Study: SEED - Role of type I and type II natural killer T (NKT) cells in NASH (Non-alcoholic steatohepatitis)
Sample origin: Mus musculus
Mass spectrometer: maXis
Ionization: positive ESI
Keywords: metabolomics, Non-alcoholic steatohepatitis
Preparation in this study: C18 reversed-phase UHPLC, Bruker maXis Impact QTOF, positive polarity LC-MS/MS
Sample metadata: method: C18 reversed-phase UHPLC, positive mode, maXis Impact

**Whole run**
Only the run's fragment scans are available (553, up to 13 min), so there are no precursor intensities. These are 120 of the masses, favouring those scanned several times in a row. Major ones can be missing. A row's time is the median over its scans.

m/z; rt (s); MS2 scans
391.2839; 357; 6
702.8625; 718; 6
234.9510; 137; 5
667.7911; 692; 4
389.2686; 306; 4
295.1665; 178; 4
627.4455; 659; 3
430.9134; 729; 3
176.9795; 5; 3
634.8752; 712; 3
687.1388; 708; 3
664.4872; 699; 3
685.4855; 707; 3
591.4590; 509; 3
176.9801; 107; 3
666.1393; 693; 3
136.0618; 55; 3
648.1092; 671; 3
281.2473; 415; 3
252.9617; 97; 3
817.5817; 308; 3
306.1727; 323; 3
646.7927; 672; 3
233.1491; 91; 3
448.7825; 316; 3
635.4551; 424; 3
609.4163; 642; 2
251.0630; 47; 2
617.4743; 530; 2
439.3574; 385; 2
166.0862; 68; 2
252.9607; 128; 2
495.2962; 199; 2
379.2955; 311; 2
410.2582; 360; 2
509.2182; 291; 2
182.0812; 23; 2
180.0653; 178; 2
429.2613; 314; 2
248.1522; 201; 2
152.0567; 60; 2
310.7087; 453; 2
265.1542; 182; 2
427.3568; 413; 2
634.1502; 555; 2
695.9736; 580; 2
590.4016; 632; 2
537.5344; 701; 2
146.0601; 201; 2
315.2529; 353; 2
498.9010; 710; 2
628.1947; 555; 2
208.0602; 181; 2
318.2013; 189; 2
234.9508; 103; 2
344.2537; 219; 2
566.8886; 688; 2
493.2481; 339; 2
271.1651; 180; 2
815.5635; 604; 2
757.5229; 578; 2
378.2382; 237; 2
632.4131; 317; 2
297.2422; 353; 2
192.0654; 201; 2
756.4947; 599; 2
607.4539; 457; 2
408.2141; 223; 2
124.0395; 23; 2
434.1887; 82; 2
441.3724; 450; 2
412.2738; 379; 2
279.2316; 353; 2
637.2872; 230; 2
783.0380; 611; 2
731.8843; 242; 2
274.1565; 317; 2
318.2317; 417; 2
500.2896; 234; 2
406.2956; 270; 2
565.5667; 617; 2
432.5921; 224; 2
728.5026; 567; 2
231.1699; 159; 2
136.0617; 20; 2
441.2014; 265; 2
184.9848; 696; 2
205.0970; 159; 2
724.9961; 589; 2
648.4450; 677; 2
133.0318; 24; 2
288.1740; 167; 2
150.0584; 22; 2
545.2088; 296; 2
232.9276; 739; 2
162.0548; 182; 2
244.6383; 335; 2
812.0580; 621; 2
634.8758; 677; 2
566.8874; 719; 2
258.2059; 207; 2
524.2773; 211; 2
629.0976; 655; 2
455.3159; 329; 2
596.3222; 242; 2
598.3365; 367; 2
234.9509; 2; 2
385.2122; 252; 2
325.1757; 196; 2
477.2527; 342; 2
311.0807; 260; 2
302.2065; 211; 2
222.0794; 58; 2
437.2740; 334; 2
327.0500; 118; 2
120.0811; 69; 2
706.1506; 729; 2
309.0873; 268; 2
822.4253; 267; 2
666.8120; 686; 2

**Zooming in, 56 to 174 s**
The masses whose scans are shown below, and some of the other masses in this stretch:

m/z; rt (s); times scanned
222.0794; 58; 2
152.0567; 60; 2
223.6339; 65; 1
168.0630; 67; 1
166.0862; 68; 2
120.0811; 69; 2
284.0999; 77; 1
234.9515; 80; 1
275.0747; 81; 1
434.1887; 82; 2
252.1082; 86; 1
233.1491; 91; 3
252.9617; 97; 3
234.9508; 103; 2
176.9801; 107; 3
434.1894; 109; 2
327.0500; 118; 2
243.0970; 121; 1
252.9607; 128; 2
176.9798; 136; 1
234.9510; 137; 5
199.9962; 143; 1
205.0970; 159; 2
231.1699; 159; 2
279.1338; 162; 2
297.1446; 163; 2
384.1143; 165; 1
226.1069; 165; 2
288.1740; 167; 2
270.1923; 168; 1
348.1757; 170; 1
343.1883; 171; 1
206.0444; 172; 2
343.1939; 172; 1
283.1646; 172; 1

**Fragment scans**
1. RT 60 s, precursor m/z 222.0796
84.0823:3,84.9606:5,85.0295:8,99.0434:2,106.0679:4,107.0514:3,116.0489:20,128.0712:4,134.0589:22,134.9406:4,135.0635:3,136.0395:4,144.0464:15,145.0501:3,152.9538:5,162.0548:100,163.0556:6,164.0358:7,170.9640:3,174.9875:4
Best ion formula, uncertain: C8H16NO4S+. This spectrum alone may not be enough to confirm it. Much of the strong signal is not assigned to this ion.

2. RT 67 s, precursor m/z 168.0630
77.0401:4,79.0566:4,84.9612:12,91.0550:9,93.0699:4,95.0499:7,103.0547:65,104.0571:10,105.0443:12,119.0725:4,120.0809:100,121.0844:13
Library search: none. No formula scored well.

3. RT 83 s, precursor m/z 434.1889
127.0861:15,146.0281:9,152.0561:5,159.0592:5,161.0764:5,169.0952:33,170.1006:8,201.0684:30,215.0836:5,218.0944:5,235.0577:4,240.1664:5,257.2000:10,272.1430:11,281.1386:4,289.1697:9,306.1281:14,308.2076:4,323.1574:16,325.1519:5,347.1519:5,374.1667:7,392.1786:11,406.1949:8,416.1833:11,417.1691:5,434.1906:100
Ion C17H32N5O4S2+, likely [M+H]+ of C17H31N5O4S2; structure open. A better scan would help confirm this.
Annotated peaks:
- 127.0861 C6H11N2O+
- 159.0592 C6H11N2OS+
- 169.0952 C6H11N5O+•
- 201.0684 C8H13N2O2S+
- 215.0836 C7H13N5OS+•
- 218.0944 C13H14O3+•
- 240.1664 C7H22N5O4+ (C10H10S2 lost)
- 272.1430 C12H22N3O2S+ (C5H10N2O2S lost)
- 289.1697 C12H25N4O2S+ (C5H7NO2S lost)
- 306.1281 C15H20N3O2S+
- 308.2076 C15H26N5O2+ (C2H6O2S2 lost)
- 323.1574 C12H27N4O2S2+ (C5H5NO2 lost)
- 325.1519 C15H25N4S2+ (C2H7NO4 lost)
- 374.1667 C15H28N5O2S2+ (C2H4O2 lost)
- 392.1786 C15H30N5O3S2+ (C2H2O lost)
- 406.1949 C16H32N5O3S2+ (CO lost)
- 434.1906 precursor

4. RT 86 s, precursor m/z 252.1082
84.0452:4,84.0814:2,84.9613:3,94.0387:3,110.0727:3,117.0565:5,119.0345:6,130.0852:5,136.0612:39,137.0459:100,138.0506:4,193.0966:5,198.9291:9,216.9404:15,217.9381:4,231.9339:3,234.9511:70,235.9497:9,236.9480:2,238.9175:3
Tentatively Deoxyadenosine, Nc1ncnc2c1ncn2C1CC(O)C(CO)O1 (C10H13N5O3, [M+H]+).
Ranked candidates for C10H13N5O3 [M+H]+:
- Deoxyadenosine, Nc1ncnc2c1ncn2C1CC(O)C(CO)O1 0.62
- cordycepin, Nc1ncnc2c1ncn2C1OC(CO)CC1O 0.05
- 5'-deoxyadenosine, CC1OC(n2cnc3c(N)ncnc32)C(O)C1O 0.04
- something else 0.29
Annotated peaks:
- 84.0452 C4H6NO+ (C6H8N4O2 lost)
- 119.0345 C5H3N4+ (C5H11NO3 lost)
- 136.0612 C5H6N5+ (C5H8O3 lost)
- 137.0459 C5H5N4O+ (C5H9NO2 lost)

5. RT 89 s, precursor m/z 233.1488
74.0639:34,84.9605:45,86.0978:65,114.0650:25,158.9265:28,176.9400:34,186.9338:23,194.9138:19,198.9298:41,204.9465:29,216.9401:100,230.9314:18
Best ion formula, uncertain: C10H21N2O4+. Much of the strong signal is not assigned to this ion.

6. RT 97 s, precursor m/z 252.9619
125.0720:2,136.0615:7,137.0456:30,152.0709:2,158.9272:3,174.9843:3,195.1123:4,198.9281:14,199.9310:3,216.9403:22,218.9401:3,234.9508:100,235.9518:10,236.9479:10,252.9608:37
Likely inorganic or metal-containing ion.

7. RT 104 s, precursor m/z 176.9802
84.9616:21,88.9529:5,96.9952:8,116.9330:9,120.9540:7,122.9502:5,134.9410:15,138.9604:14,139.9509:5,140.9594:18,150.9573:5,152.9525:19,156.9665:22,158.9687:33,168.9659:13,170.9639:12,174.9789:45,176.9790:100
Likely inorganic or metal-containing ion.

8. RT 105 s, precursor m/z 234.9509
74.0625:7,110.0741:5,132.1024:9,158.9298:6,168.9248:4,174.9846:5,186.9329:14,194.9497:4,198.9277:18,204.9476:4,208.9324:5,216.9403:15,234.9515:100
Likely inorganic or metal-containing ion.

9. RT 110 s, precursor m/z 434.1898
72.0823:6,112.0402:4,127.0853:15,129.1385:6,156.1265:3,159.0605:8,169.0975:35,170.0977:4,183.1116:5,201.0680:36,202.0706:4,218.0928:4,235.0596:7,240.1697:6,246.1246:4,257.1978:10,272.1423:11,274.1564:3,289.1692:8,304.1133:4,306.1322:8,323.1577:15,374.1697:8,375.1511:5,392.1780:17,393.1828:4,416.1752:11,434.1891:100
Ion C17H32N5O4S2+, likely [M+H]+ of C17H31N5O4S2; structure open.
Annotated peaks:
- 112.0402 C5H6NO2+
- 129.1385 C7H17N2+
- 169.0975 C8H13N2O2+
- 183.1116 C7H13N5O+•
- 201.0680 C6H11N5OS+•
- 218.0928 C11H12N3O2+
- 235.0596 C10H9N3O4+•
- 257.1978 C12H25N4O2+ (C5H7NO2S2 lost)
- 272.1423 C12H22N3O2S+ (C5H10N2O2S lost)
- 289.1692 C12H25N4O2S+ (C5H7NO2S lost)
- 323.1577 C12H27N4O2S2+ (C5H5NO2 lost)
- 375.1511 C15H27N4O3S2+ (C2H5NO lost)
- 392.1780 C15H30N5O3S2+ (C2H2O lost)
- 434.1891 precursor

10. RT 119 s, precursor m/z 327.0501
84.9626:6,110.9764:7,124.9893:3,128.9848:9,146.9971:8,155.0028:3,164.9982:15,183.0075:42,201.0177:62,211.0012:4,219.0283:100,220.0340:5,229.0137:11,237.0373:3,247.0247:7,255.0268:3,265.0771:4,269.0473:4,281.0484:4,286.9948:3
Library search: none. Ranked ion formulas (unconfirmed): C12H16NaO7S+, score 0.12. Mass differences fit C6H10O5 to 164.9982.

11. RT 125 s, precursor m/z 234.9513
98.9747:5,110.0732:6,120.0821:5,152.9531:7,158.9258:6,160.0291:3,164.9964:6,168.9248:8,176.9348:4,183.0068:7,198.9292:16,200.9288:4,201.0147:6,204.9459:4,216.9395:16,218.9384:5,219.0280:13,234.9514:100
Likely inorganic or metal-containing ion.

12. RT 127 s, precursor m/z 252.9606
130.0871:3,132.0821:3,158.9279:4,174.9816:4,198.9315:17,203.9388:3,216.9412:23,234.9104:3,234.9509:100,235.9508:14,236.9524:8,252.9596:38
Likely inorganic or metal-containing ion.

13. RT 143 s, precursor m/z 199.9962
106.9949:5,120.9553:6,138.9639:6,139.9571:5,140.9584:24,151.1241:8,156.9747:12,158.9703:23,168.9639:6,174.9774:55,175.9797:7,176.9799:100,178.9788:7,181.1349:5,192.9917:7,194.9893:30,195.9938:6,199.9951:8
Likely inorganic or metal-containing ion.

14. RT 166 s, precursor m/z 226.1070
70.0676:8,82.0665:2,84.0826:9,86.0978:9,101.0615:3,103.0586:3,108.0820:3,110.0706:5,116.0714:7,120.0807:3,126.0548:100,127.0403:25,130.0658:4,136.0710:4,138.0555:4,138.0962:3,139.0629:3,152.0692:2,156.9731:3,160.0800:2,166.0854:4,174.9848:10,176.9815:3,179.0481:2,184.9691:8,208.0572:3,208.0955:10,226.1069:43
The ion is C11H16NO4+. A better scan would help confirm this.
Annotated peaks:
- 116.0714 C5H10NO2+ (C6H6O2 lost)
- 126.0548 C6H8NO2+ (C5H8O2 lost)
- 130.0658 C9H8N+
- 166.0854 C9H12NO2+ (C2H4O2 lost)
- 226.1069 precursor

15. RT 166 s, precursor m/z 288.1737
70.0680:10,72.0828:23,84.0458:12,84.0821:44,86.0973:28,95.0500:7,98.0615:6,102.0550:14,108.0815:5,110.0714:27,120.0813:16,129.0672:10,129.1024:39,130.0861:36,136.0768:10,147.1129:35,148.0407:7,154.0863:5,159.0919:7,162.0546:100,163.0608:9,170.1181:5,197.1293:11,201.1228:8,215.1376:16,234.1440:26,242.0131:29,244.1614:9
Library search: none. No formula scored well. Low-mass fragments fit 170.1181 C9H16NO2+, 154.0863 C8H12NO2+, 147.1129 C6H15N2O2+, 130.0861 C6H12NO2+, 129.1024 C6H13N2O+, 120.0813 C8H10N+, 110.0714 C5H8N3+, 108.0815 C7H10N+, 102.0550 C4H8NO2+. Often a marker: 120.0813 (phenylalanine immonium), 110.0714 (histidine immonium); isomers are possible.

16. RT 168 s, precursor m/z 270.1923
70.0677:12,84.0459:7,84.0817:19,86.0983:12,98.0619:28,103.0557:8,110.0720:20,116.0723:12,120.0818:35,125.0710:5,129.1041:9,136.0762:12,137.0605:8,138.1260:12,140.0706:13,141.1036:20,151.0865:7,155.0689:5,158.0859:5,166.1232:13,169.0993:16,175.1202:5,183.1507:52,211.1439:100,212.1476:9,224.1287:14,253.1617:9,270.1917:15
Tentatively cyclo(L-Leu-Arg), CC(C)CC1NC(=O)C(CCCNC(=N)N)NC1=O or a related isomer (C12H23N5O2, [M+H]+). A better scan would help confirm this.
Ranked candidates for C12H23N5O2 [M+H]+:
- cyclo(L-Leu-Arg), CC(C)CC1NC(=O)C(CCCNC(=N)N)NC1=O 0.39
- CCC(C)C1NC(=O)C(CCCNC(=N)N)NC1=O (in silico) 0.06
- something else 0.55
Annotated peaks:
- 84.0817 C5H10N+ (C7H14N4O2 lost)
- 110.0720 C5H8N3+ (C7H16N2O2 lost)
- 120.0818 C8H10N+ (C4H14N4O2 lost)
- 125.0710 C6H9N2O+ (C6H15N3O lost)
- 136.0762 C8H10NO+ (C4H14N4O lost)
- 137.0605 C8H9O2+ (C4H15N5 lost)
- 140.0706 C7H10NO2+ (C5H14N4 lost)
- 151.0865 C8H11N2O+ (C4H13N3O lost)
- 166.1232 C10H16NO+ (C2H8N4O lost)
- 211.1439 C11H19N2O2+ (CH5N3 lost)
- 270.1917 precursor

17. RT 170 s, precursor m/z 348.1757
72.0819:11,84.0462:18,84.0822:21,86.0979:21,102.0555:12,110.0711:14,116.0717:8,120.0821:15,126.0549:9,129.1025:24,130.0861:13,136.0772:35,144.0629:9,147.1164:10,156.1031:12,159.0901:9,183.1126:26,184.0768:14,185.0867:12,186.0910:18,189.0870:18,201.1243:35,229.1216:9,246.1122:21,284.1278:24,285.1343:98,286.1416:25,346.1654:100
Ion C14H26N3O7+, likely [M+H]+ of C14H25N3O7; structure open.

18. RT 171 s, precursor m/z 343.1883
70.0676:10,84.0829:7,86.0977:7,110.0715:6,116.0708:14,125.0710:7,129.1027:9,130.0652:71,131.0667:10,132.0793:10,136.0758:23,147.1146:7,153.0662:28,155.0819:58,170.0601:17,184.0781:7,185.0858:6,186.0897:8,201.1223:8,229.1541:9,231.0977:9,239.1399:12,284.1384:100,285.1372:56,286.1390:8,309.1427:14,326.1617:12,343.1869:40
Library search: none. Ranked ion formulas (unconfirmed): C17H23N6O2+, score 0.18. Mass differences fit NH3 to 326.1617. Low-mass fragments fit 155.0819 C7H11N2O2+, 153.0662 C7H9N2O2+, 136.0758 C8H10NO+, 130.0652 C9H8N+, 129.1027 C6H13N2O+, 125.0710 C6H9N2O+, 116.0708 C5H10NO2+, 110.0715 C5H8N3+. Often a marker: 136.0758 (tyrosine immonium), 130.0652 (indole methylene); isomers are possible.

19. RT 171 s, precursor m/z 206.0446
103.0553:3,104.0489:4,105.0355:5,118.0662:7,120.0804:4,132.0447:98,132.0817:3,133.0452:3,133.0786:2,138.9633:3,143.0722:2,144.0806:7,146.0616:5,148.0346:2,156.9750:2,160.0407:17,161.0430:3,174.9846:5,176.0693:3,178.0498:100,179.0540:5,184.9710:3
The ion is C10H8NO4+. A better scan would help confirm this.
Ranked candidates for C10H7NO4 [M+H]+:
- xanthurenic acid, O=C(O)c1cc(O)c2cccc(O)c2n1 0.13
- 6-hydroxykynurenic acid, O=C(O)c1cc(=O)c2cc(O)ccc2[nH]1 0.03
- 8-hydroperoxyquinoline-2-carboxylic acid, O=C(O)c1ccc2cccc(OO)c2n1 0.03
- something else 0.81
Annotated peaks:
- 104.0489 C7H6N+ (C3H2O4 lost)
- 132.0447 C8H6NO+ (C2H2O3 lost)
- 178.0498 C9H8NO3+ (CO lost)

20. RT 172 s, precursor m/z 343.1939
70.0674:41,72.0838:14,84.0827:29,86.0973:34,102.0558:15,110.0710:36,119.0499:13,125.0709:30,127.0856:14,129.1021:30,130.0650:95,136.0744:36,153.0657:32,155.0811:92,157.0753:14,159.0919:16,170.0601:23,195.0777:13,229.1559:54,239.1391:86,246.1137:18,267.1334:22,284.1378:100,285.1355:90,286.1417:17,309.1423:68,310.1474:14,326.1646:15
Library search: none. No formula scored well. Low-mass fragments fit 159.0919 C10H11N2+, 130.0650 C9H8N+, 129.1021 C6H13N2O+, 125.0709 C6H9N2O+, 110.0710 C5H8N3+. Often a marker: 159.0919 (tryptophan immonium), 130.0650 (indole methylene), 110.0710 (histidine immonium); isomers are possible.

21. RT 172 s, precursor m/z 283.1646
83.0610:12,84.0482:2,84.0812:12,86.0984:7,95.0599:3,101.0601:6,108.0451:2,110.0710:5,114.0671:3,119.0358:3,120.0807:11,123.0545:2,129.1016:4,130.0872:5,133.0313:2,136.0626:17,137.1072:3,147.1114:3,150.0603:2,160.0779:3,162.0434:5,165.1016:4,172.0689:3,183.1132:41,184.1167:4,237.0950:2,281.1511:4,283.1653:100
Best ion formula, uncertain: C14H23N2O4+. A better scan would help confirm this.
Annotated peaks:
- 83.0610 C4H7N2+
- 84.0812 C5H10N+ (C9H13NO4 lost)
- 95.0599 C5H7N2+ (C9H16O4 lost)
- 101.0601 C5H9O2+ (C9H14N2O2 lost)
- 108.0451 C6H6NO+ (C8H17NO3 lost)
- 120.0807 C8H10N+ (C6H13NO4 lost)
- 123.0545 C6H7N2O+ (C8H16O3 lost)
- 129.1016 C6H13N2O+ (C8H10O3 lost)
- 130.0872 C6H12NO2+ (C8H11NO2 lost)
- 136.0626 C7H8N2O+•
- 137.1072 C8H13N2+ (C6H10O4 lost)
- 165.1016 C9H13N2O+ (C5H10O3 lost)
- 183.1132 C9H15N2O2+ (C5H8O2 lost)
- 283.1653 precursor

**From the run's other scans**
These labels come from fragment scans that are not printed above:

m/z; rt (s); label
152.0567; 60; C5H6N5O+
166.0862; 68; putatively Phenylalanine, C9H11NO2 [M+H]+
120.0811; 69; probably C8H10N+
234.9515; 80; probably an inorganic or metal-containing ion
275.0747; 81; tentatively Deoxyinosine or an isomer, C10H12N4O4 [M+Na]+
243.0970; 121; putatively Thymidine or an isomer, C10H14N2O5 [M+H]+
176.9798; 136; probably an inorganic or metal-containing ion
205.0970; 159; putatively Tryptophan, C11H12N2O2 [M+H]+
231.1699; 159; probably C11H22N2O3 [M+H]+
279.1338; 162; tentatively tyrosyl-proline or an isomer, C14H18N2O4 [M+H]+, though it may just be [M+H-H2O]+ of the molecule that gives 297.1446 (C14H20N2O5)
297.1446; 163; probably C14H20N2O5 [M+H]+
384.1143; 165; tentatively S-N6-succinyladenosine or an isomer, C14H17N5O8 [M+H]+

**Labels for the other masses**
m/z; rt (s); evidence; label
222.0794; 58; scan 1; tentatively C8H16NO4S+ (the spectrum may be mixed)
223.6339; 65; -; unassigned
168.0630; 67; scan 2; unassigned
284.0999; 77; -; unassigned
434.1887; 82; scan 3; probably C17H31N5O4S2 [M+H]+
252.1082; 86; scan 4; tentatively Deoxyadenosine, C10H13N5O3 [M+H]+
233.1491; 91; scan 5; tentatively C10H21N2O4+ (the spectrum may be mixed)
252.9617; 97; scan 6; probably an inorganic or metal-containing ion
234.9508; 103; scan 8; probably an inorganic or metal-containing ion
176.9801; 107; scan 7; probably an inorganic or metal-containing ion
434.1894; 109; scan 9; probably C17H31N5O4S2 [M+H]+
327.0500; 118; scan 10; unassigned
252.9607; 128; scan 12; probably an inorganic or metal-containing ion
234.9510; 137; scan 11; probably an inorganic or metal-containing ion
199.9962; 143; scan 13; probably an inorganic or metal-containing ion
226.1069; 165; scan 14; probably C11H16NO4+
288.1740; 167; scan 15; unassigned
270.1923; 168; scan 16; tentatively cyclo(L-Leu-Arg) or an isomer, C12H23N5O2 [M+H]+
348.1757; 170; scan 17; probably C14H25N3O7 [M+H]+
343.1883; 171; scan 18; unassigned
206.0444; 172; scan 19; probably C10H8NO4+
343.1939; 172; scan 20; unassigned
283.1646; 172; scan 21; tentatively C14H23N2O4+